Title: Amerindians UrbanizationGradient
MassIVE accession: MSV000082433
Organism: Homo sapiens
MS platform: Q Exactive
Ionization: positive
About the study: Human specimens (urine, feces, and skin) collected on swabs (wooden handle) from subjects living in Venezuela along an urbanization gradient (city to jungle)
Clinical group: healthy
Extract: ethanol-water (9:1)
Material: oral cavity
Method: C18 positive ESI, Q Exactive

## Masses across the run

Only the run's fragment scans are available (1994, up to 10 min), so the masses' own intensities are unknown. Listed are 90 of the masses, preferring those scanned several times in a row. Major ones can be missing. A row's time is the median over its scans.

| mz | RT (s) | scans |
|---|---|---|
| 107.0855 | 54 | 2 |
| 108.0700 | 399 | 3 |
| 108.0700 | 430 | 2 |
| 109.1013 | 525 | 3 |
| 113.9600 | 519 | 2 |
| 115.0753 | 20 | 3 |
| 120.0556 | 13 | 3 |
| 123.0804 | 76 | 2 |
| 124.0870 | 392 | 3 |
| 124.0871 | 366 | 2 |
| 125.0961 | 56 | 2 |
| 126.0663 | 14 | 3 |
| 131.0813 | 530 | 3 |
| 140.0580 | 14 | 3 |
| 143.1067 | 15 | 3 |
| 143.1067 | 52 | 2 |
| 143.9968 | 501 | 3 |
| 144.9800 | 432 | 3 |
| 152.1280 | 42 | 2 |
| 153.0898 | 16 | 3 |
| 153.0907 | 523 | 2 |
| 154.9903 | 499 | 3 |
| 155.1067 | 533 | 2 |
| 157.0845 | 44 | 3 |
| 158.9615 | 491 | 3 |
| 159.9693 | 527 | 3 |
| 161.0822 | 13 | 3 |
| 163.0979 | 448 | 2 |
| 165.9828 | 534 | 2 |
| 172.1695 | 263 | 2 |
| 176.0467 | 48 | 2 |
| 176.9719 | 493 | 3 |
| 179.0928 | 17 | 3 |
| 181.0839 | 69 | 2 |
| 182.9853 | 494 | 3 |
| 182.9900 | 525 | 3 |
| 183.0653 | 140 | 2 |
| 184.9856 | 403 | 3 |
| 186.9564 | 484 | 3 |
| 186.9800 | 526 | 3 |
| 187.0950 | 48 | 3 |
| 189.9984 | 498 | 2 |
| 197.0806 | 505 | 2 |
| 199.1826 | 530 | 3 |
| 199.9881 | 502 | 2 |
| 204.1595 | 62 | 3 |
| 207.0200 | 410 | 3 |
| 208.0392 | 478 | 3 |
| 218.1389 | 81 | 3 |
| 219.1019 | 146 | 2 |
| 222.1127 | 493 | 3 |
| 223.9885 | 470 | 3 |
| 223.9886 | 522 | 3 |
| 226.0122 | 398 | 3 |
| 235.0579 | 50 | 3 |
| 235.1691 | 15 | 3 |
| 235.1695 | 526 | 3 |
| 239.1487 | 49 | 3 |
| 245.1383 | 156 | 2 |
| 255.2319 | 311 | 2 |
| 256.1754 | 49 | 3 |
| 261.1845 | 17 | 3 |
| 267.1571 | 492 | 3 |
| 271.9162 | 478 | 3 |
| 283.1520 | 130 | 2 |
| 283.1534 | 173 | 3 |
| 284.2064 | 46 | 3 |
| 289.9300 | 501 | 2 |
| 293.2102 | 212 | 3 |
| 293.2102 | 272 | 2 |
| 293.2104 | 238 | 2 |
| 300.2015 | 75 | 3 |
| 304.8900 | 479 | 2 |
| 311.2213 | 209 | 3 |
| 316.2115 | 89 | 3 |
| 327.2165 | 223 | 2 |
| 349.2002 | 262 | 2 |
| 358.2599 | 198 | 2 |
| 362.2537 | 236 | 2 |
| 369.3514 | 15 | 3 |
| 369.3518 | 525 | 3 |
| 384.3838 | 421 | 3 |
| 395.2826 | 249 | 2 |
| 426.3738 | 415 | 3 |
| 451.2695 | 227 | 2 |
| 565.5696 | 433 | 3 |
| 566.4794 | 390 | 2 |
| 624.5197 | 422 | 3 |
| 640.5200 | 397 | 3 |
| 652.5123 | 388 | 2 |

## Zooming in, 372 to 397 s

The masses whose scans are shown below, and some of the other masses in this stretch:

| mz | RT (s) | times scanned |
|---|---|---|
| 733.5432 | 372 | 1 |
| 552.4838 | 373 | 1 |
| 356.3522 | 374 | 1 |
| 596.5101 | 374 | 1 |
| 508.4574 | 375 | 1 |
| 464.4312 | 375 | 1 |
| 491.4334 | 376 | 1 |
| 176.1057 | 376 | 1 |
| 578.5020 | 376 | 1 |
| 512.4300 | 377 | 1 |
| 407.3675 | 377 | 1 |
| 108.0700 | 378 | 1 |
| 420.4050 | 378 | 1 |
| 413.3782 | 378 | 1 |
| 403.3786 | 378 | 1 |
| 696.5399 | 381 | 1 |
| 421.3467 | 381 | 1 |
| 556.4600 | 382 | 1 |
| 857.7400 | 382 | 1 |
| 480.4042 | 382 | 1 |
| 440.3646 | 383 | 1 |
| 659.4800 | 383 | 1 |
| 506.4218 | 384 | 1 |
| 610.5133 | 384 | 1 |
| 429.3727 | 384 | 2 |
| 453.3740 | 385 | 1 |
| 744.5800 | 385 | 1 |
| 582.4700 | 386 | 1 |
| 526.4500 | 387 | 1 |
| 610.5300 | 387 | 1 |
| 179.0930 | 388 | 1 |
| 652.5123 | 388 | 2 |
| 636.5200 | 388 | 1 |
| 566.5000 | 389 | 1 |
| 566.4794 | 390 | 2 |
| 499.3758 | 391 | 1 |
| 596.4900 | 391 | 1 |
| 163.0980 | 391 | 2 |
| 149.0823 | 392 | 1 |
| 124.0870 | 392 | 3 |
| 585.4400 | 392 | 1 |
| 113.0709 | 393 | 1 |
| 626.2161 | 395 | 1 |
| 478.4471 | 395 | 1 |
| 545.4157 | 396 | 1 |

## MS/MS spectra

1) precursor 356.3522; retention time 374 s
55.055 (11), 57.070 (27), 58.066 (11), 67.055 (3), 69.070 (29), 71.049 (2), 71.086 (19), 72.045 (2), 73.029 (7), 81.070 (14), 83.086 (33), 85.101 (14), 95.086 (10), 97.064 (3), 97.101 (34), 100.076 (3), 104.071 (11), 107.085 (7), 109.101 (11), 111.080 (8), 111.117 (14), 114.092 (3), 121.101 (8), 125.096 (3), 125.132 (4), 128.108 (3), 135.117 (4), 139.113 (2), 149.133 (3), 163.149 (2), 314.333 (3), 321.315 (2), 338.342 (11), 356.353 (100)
The ion is C22H46NO2+.
Peaks:
  55.055 = C4H7+
  57.070 = C4H9+
  58.066 = C3H8N+
  67.055 = C5H7+
  69.070 = C5H9+
  71.049 = C4H7O+
  71.086 = C5H11+
  72.045 = C3H6NO+
  73.029 = C3H5O2+
  81.070 = C6H9+
  83.086 = C6H11+
  85.101 = C6H13+
  95.086 = C7H11+
  97.064 = C6H9O+
  97.101 = C7H13+
  100.076 = C5H10NO+
  104.071 = C4H10NO2+
  107.085 = C8H11+
  109.101 = C8H13+
  111.080 = C7H11O+
  111.117 = C8H15+
  114.092 = C6H12NO+
  125.096 = C8H13O+
  125.132 = C9H17+
  128.108 = C7H14NO+
  135.117 = C10H15+
  149.133 = C11H17+
  163.149 = C12H19+
  321.315 = C22H41O+ (loss of H2O + NH3)
  338.342 = C22H44NO+ (loss of H2O)
  356.353 = C22H46NO2+ precursor

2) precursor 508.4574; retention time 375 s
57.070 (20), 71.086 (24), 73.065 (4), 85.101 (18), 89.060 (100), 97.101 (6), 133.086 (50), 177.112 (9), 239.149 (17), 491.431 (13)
Likely formula C28H58O6 ([M+NH4]+, ion C28H62NO6+). Likely class: Organooxygen compounds.
Peaks:
  57.070 = C4H9+
  71.086 = C5H11+
  73.065 = C4H9O+
  85.101 = C6H13+
  97.101 = C7H13+
  239.149 = C10H23O6+
  491.431 = C28H59O6+ (loss of NH3)
Structure candidates for C28H58O6 [M+NH4]+, most likely first:
  2-[2-[2-[2-(2-octadecoxyethoxy)ethoxy]ethoxy]ethoxy]ethanol, CCCCCCCCCCCCCCCCCCOCCOCCOCCOCCOCCO: 0.49
  not listed: 0.51

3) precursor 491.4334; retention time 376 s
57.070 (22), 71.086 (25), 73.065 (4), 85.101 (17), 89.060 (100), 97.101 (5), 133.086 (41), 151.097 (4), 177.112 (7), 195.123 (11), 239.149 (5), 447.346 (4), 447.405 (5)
Likely formula C28H58O6 ([M+H]+, ion C28H59O6+). Likely class: Organooxygen compounds.
Peaks:
  57.070 = C4H9+
  71.086 = C5H11+
  73.065 = C4H9O+
  85.101 = C6H13+
  97.101 = C7H13+
  151.097 = C6H15O4+
  195.123 = C8H19O5+
  239.149 = C10H23O6+
  447.405 = C26H55O5+ (loss of C2H4O)

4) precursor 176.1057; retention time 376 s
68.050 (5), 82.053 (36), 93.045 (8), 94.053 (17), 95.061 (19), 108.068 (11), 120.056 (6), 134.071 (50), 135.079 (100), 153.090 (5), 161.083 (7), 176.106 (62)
No confident match or formula.

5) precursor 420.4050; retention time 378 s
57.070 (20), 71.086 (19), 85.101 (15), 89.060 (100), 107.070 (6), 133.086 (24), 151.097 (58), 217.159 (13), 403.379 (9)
Likely formula C24H50O4 ([M+NH4]+, ion C24H54NO4+). Likely class: Organooxygen compounds.
Peaks:
  57.070 = C4H9+
  71.086 = C5H11+
  85.101 = C6H13+
  107.070 = C4H11O3+
  151.097 = C6H15O4+
  403.379 = C24H51O4+ (loss of NH3)
Structure candidates for C24H50O4 [M+NH4]+, most likely first:
  2-[2-(2-octadecoxyethoxy)ethoxy]ethanol, CCCCCCCCCCCCCCCCCCOCCOCCOCCO: 0.46
  CC(C)CCCCCCCCCCCCCCCOCCOCCOCCO (in silico): 0.06
  not listed: 0.48

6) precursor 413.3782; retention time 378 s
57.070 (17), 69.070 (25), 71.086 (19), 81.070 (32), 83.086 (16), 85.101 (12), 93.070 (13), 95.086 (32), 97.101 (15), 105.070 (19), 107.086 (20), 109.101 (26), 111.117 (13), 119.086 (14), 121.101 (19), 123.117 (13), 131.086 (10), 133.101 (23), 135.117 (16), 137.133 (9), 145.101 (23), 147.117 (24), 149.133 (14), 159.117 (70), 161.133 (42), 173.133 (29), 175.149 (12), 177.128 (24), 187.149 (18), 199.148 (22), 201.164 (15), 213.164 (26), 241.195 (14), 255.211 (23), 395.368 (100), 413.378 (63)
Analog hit: 7alpha-Hydroxycholesterol | CC(C)CCCC(C)C1CCC2C3C(O)C=C4CC(O)CCC4(C)C3CCC12C | [M+H-H2O]+ | delta +28.0313 | +C2H4. 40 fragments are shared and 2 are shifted. That gives C29H49O+.
Peaks:
  57.070 = C4H9+
  69.070 = C5H9+
  71.086 = C5H11+
  81.070 = C6H9+
  83.086 = C6H11+
  85.101 = C6H13+
  93.070 = C7H9+
  95.086 = C7H11+
  97.101 = C7H13+
  105.070 = C8H9+
  107.086 = C8H11+
  109.101 = C8H13+
  111.117 = C8H15+
  119.086 = C9H11+
  123.117 = C9H15+
  131.086 = C10H11+
  135.117 = C10H15+
  137.133 = C10H17+
  145.101 = C11H13+
  147.117 = C11H15+
  149.133 = C11H17+
  159.117 = C12H15+
  161.133 = C12H17+
  173.133 = C13H17+
  175.149 = C13H19+
  177.128 = C12H17O+
  187.149 = C14H19+
  199.148 = C15H19+
  201.164 = C15H21+
  213.164 = C16H21+
  241.195 = C18H25+
  255.211 = C19H27+
  395.368 = C29H47+ (loss of H2O)
  413.378 = C29H49O+ precursor

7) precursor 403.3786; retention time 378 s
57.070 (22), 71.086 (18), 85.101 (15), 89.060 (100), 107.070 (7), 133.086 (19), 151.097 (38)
Comes out with scan 5, and together they fit one molecule, C24H50O4, as [M+NH4]+ there and [M+H]+ here. [M+H]+ of C24H50O4; probably 2-[2-(2-octadecoxyethoxy)ethoxy]ethanol, CCCCCCCCCCCCCCCCCCOCCOCCOCCO or a near isomer. Likely class: Organooxygen compounds.
Peaks:
  57.070 = C4H9+
  71.086 = C5H11+
  85.101 = C6H13+
  107.070 = C4H11O3+
  151.097 = C6H15O4+

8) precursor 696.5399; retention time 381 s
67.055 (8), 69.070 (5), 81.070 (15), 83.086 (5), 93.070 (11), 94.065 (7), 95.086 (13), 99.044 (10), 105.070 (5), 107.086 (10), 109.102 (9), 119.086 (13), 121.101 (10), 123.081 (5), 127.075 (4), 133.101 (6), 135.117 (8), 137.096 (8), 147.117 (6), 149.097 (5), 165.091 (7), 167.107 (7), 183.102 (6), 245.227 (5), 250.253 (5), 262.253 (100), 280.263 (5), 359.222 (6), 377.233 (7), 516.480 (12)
Likely formula C40H73NO8 ([M+H]+, ion C40H74NO8+).
Peaks:
  67.055 = C5H7+
  69.070 = C5H9+
  81.070 = C6H9+
  83.086 = C6H11+
  93.070 = C7H9+
  94.065 = C6H8N+
  95.086 = C7H11+
  99.044 = C5H7O2+
  105.070 = C8H9+
  107.086 = C8H11+
  109.102 = C8H13+
  119.086 = C9H11+
  123.081 = C8H11O+
  127.075 = C7H11O2+
  135.117 = C10H15+
  137.096 = C9H13O+
  147.117 = C11H15+
  149.097 = C10H13O+
  165.091 = C10H13O2+
  167.107 = C10H15O2+
  183.102 = C10H15O3+
  245.227 = C18H29+
  250.253 = C17H32N+
  262.253 = C18H32N+
  280.263 = C18H34NO+
  359.222 = C22H31O4+
  377.233 = C22H33O5+
  516.480 = C34H62NO2+

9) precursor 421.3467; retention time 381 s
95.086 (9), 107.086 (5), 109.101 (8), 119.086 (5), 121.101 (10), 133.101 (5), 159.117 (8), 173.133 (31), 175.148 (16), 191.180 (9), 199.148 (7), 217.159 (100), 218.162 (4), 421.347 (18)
The ion is C30H45O+.
Peaks:
  95.086 = C7H11+
  107.086 = C8H11+
  109.101 = C8H13+
  119.086 = C9H11+
  159.117 = C12H15+
  173.133 = C13H17+
  175.148 = C13H19+
  191.180 = C14H23+
  199.148 = C15H19+
  217.159 = C15H21O+
  421.347 = C30H45O+ precursor

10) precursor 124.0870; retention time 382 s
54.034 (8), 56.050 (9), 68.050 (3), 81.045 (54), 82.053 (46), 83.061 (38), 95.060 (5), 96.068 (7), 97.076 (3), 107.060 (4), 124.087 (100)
The ion is C6H10N3+.
Peaks:
  54.034 = C3H4N+ (loss of C3H6N2)
  56.050 = C3H6N+ (loss of C3H4N2)
  68.050 = C4H6N+ (loss of C2H4N2)
  81.045 = C4H5N2+ (loss of C2H5N)
  83.061 = C4H7N2+ (loss of C2H3N)
  95.060 = C5H7N2+ (loss of CH3N)
  97.076 = C5H9N2+ (loss of HCN)
  107.060 = C6H7N2+ (loss of NH3)
  124.087 = C6H10N3+ precursor

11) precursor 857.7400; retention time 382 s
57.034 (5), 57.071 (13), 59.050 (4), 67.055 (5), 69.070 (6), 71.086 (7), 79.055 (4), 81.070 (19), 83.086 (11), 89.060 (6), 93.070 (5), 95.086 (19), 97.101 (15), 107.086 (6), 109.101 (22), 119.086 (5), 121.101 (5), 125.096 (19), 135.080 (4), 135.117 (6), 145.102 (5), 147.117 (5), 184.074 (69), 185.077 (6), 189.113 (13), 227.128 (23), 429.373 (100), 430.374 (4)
Possibly a dimer of the ion at 429.373. Small ions: 145.102 C11H13+, 135.117 C10H15+, 125.096 C8H13O+, 109.101 C8H13+, 107.086 C8H11+, 97.101 C7H13+, 95.086 C7H11+, 89.060 C4H9O2+, 83.086 C6H11+, 81.070 C6H9+, 71.086 C5H11+, 69.070 C5H9+, 57.071 C4H9+.

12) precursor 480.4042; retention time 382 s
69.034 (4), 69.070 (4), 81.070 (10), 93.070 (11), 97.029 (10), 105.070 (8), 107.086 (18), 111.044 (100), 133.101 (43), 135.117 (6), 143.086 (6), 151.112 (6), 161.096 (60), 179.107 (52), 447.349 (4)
Likely formula C29H50O4 ([M+NH4]+, ion C29H54NO4+).
Peaks:
  69.034 = C4H5O+
  69.070 = C5H9+
  81.070 = C6H9+
  93.070 = C7H9+
  97.029 = C5H5O2+
  105.070 = C8H9+
  107.086 = C8H11+
  111.044 = C6H7O2+
  135.117 = C10H15+
  143.086 = C11H11+
  151.112 = C10H15O+
  161.096 = C11H13O+
  179.107 = C11H15O2+

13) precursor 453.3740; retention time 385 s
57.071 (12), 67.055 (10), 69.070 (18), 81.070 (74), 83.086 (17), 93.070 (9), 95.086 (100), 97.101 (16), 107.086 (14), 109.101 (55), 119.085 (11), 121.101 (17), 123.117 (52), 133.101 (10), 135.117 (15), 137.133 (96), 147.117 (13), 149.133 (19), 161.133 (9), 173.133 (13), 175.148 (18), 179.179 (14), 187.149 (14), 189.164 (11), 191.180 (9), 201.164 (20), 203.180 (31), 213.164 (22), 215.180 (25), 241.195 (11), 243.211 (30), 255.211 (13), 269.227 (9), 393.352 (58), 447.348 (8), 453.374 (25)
The ion is C31H49O2+.
Peaks:
  57.071 = C4H9+
  67.055 = C5H7+
  69.070 = C5H9+
  81.070 = C6H9+
  83.086 = C6H11+
  93.070 = C7H9+
  95.086 = C7H11+
  97.101 = C7H13+
  107.086 = C8H11+
  109.101 = C8H13+
  119.085 = C9H11+
  123.117 = C9H15+
  135.117 = C10H15+
  137.133 = C10H17+
  147.117 = C11H15+
  149.133 = C11H17+
  161.133 = C12H17+
  173.133 = C13H17+
  175.148 = C13H19+
  179.179 = C13H23+
  187.149 = C14H19+
  189.164 = C14H21+
  191.180 = C14H23+
  201.164 = C15H21+
  203.180 = C15H23+
  213.164 = C16H21+
  215.180 = C16H23+
  241.195 = C18H25+
  243.211 = C18H27+
  255.211 = C19H27+
  269.227 = C20H29+
  393.352 = C29H45+ (loss of C2H4O2)
  453.374 = C31H49O2+ precursor

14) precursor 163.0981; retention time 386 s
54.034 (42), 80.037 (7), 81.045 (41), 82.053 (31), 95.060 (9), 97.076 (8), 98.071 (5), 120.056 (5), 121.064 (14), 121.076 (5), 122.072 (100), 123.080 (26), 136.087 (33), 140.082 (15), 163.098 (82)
The ion is C8H11N4+.
Peaks:
  54.034 = C3H4N+
  81.045 = C4H5N2+ (loss of C4H6N2)
  95.060 = C5H7N2+ (loss of C3H4N2)
  97.076 = C5H9N2+ (loss of C3H2N2)
  98.071 = C4H8N3+ (loss of C4H3N)
  120.056 = C6H6N3+ (loss of C2H5N)
  121.064 = C6H7N3+•
  121.076 = C7H9N2+ (loss of CH2N2)
  122.072 = C6H8N3+ (loss of C2H3N)
  123.080 = C6H9N3+•
  136.087 = C7H10N3+ (loss of HCN)
  163.098 = C8H11N4+ precursor

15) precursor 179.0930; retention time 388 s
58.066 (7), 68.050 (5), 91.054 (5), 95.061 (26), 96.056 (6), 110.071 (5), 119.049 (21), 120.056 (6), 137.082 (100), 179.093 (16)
The ion is C8H11N4O+.
Peaks:
  58.066 = C3H8N+
  68.050 = C4H6N+
  95.061 = C5H7N2+ (loss of C3H4N2O)
  96.056 = C4H6N3+ (loss of C4H5NO)
  110.071 = C5H8N3+ (loss of C3H3NO)
  120.056 = C6H6N3+ (loss of C2H5NO)
  137.082 = C6H9N4+ (loss of C2H2O)
  179.093 = C8H11N4O+ precursor

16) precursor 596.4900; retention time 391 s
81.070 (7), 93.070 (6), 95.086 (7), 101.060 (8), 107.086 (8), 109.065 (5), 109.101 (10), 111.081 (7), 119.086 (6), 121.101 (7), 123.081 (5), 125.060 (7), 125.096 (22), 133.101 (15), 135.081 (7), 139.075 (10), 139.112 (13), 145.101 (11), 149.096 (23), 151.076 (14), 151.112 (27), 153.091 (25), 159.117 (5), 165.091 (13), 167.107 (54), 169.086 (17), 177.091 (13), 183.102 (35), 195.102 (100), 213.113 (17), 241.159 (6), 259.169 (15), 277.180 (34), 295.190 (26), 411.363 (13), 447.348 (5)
Likely formula C35H62O6 ([M+NH4]+, ion C35H66NO6+).
Peaks:
  81.070 = C6H9+
  93.070 = C7H9+
  95.086 = C7H11+
  101.060 = C5H9O2+
  107.086 = C8H11+
  109.065 = C7H9O+
  109.101 = C8H13+
  111.081 = C7H11O+
  119.086 = C9H11+
  123.081 = C8H11O+
  125.060 = C7H9O2+
  125.096 = C8H13O+
  135.081 = C9H11O+
  139.075 = C8H11O2+
  139.112 = C9H15O+
  145.101 = C11H13+
  149.096 = C10H13O+
  151.076 = C9H11O2+
  151.112 = C10H15O+
  153.091 = C9H13O2+
  159.117 = C12H15+
  165.091 = C10H13O2+
  167.107 = C10H15O2+
  169.086 = C9H13O3+
  177.091 = C11H13O2+
  183.102 = C10H15O3+
  195.102 = C11H15O3+
  213.113 = C11H17O4+
  241.159 = C17H21O+
  259.169 = C17H23O2+
  277.180 = C17H25O3+
  295.190 = C17H27O4+

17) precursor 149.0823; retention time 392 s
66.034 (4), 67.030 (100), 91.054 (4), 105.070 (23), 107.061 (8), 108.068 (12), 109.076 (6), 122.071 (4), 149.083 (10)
The ion is C7H9N4+.
Peaks:
  66.034 = C4H4N+ (loss of C3H5N3)
  67.030 = C3H3N2+ (loss of C4H6N2)
  107.061 = C6H7N2+ (loss of CH2N2)
  108.068 = C6H8N2+•
  109.076 = C6H9N2+ (loss of CN2)
  122.071 = C6H8N3+ (loss of HCN)
  149.083 = C7H9N4+ precursor

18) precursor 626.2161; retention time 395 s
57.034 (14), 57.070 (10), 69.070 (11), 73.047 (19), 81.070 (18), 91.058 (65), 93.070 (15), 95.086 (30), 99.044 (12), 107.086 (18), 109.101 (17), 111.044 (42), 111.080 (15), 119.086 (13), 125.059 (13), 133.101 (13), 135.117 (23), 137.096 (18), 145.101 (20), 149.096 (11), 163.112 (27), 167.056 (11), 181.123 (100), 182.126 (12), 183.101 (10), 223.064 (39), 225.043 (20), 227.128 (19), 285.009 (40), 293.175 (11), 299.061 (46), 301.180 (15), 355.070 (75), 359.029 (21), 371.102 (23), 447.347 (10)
Reads as siloxane background ion. A better scan would help confirm this.

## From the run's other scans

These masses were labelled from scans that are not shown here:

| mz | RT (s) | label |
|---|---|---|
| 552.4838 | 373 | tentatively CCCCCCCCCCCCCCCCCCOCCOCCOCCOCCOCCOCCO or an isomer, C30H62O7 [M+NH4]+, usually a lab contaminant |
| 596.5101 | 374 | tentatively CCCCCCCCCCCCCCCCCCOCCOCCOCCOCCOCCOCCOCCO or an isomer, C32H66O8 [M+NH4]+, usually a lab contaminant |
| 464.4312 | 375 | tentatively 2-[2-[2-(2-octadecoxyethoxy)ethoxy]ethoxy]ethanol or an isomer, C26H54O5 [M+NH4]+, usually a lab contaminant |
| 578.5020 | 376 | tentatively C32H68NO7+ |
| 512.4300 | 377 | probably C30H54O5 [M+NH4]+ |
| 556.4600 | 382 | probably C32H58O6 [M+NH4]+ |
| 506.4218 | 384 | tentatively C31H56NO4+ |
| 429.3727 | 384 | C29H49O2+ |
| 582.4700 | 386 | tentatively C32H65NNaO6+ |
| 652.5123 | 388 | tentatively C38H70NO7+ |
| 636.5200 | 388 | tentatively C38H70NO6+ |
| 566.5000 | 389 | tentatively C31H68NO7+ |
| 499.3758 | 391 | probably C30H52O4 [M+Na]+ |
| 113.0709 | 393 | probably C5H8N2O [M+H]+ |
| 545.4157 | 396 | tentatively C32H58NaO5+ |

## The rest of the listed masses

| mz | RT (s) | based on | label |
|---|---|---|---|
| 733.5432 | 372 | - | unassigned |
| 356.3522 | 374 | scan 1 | C22H46NO2+ |
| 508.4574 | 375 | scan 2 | probably C28H58O6 [M+NH4]+, in a PEG-type series, so probably a contaminant |
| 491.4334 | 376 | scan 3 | probably C28H58O6 [M+H]+ |
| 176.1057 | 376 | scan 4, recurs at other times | unassigned (perhaps background, or a peak's tail) |
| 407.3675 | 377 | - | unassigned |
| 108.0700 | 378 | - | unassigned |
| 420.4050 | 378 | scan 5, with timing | probably [M+NH4]+ of the molecule that gives 403.3786 (likely 2-[2-(2-octadecoxyethoxy)ethoxy]ethanol or an isomer), usually a lab contaminant |
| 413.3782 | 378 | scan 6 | C29H49O+ |
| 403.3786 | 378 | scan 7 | likely 2-[2-(2-octadecoxyethoxy)ethoxy]ethanol or an isomer, C24H50O4 [M+H]+, usually a lab contaminant |
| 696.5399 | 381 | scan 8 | probably C40H73NO8 [M+H]+ |
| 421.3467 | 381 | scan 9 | C30H45O+ |
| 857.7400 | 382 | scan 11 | unassigned |
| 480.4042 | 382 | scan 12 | probably C29H50O4 [M+NH4]+ |
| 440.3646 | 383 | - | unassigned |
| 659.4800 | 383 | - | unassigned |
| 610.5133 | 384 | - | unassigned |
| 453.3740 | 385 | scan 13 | C31H49O2+ |
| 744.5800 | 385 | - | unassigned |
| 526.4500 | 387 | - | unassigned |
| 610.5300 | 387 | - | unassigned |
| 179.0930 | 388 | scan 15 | C8H11N4O+ |
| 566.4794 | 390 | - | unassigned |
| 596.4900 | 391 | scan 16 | probably C35H62O6 [M+NH4]+ |
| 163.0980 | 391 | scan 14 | C8H11N4+ |
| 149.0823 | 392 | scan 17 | C7H9N4+ |
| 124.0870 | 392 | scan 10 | C6H10N3+ |
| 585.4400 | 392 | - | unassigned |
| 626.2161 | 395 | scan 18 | probably a siloxane background ion |
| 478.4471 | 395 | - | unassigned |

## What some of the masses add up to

- At 378 s, 2 masses probably come from one molecule, likely 2-[2-(2-octadecoxyethoxy)ethoxy]ethanol or an isomer (C24H50O4), usually a lab contaminant: 403.3786 [M+H]+ and 420.4050 [M+NH4]+.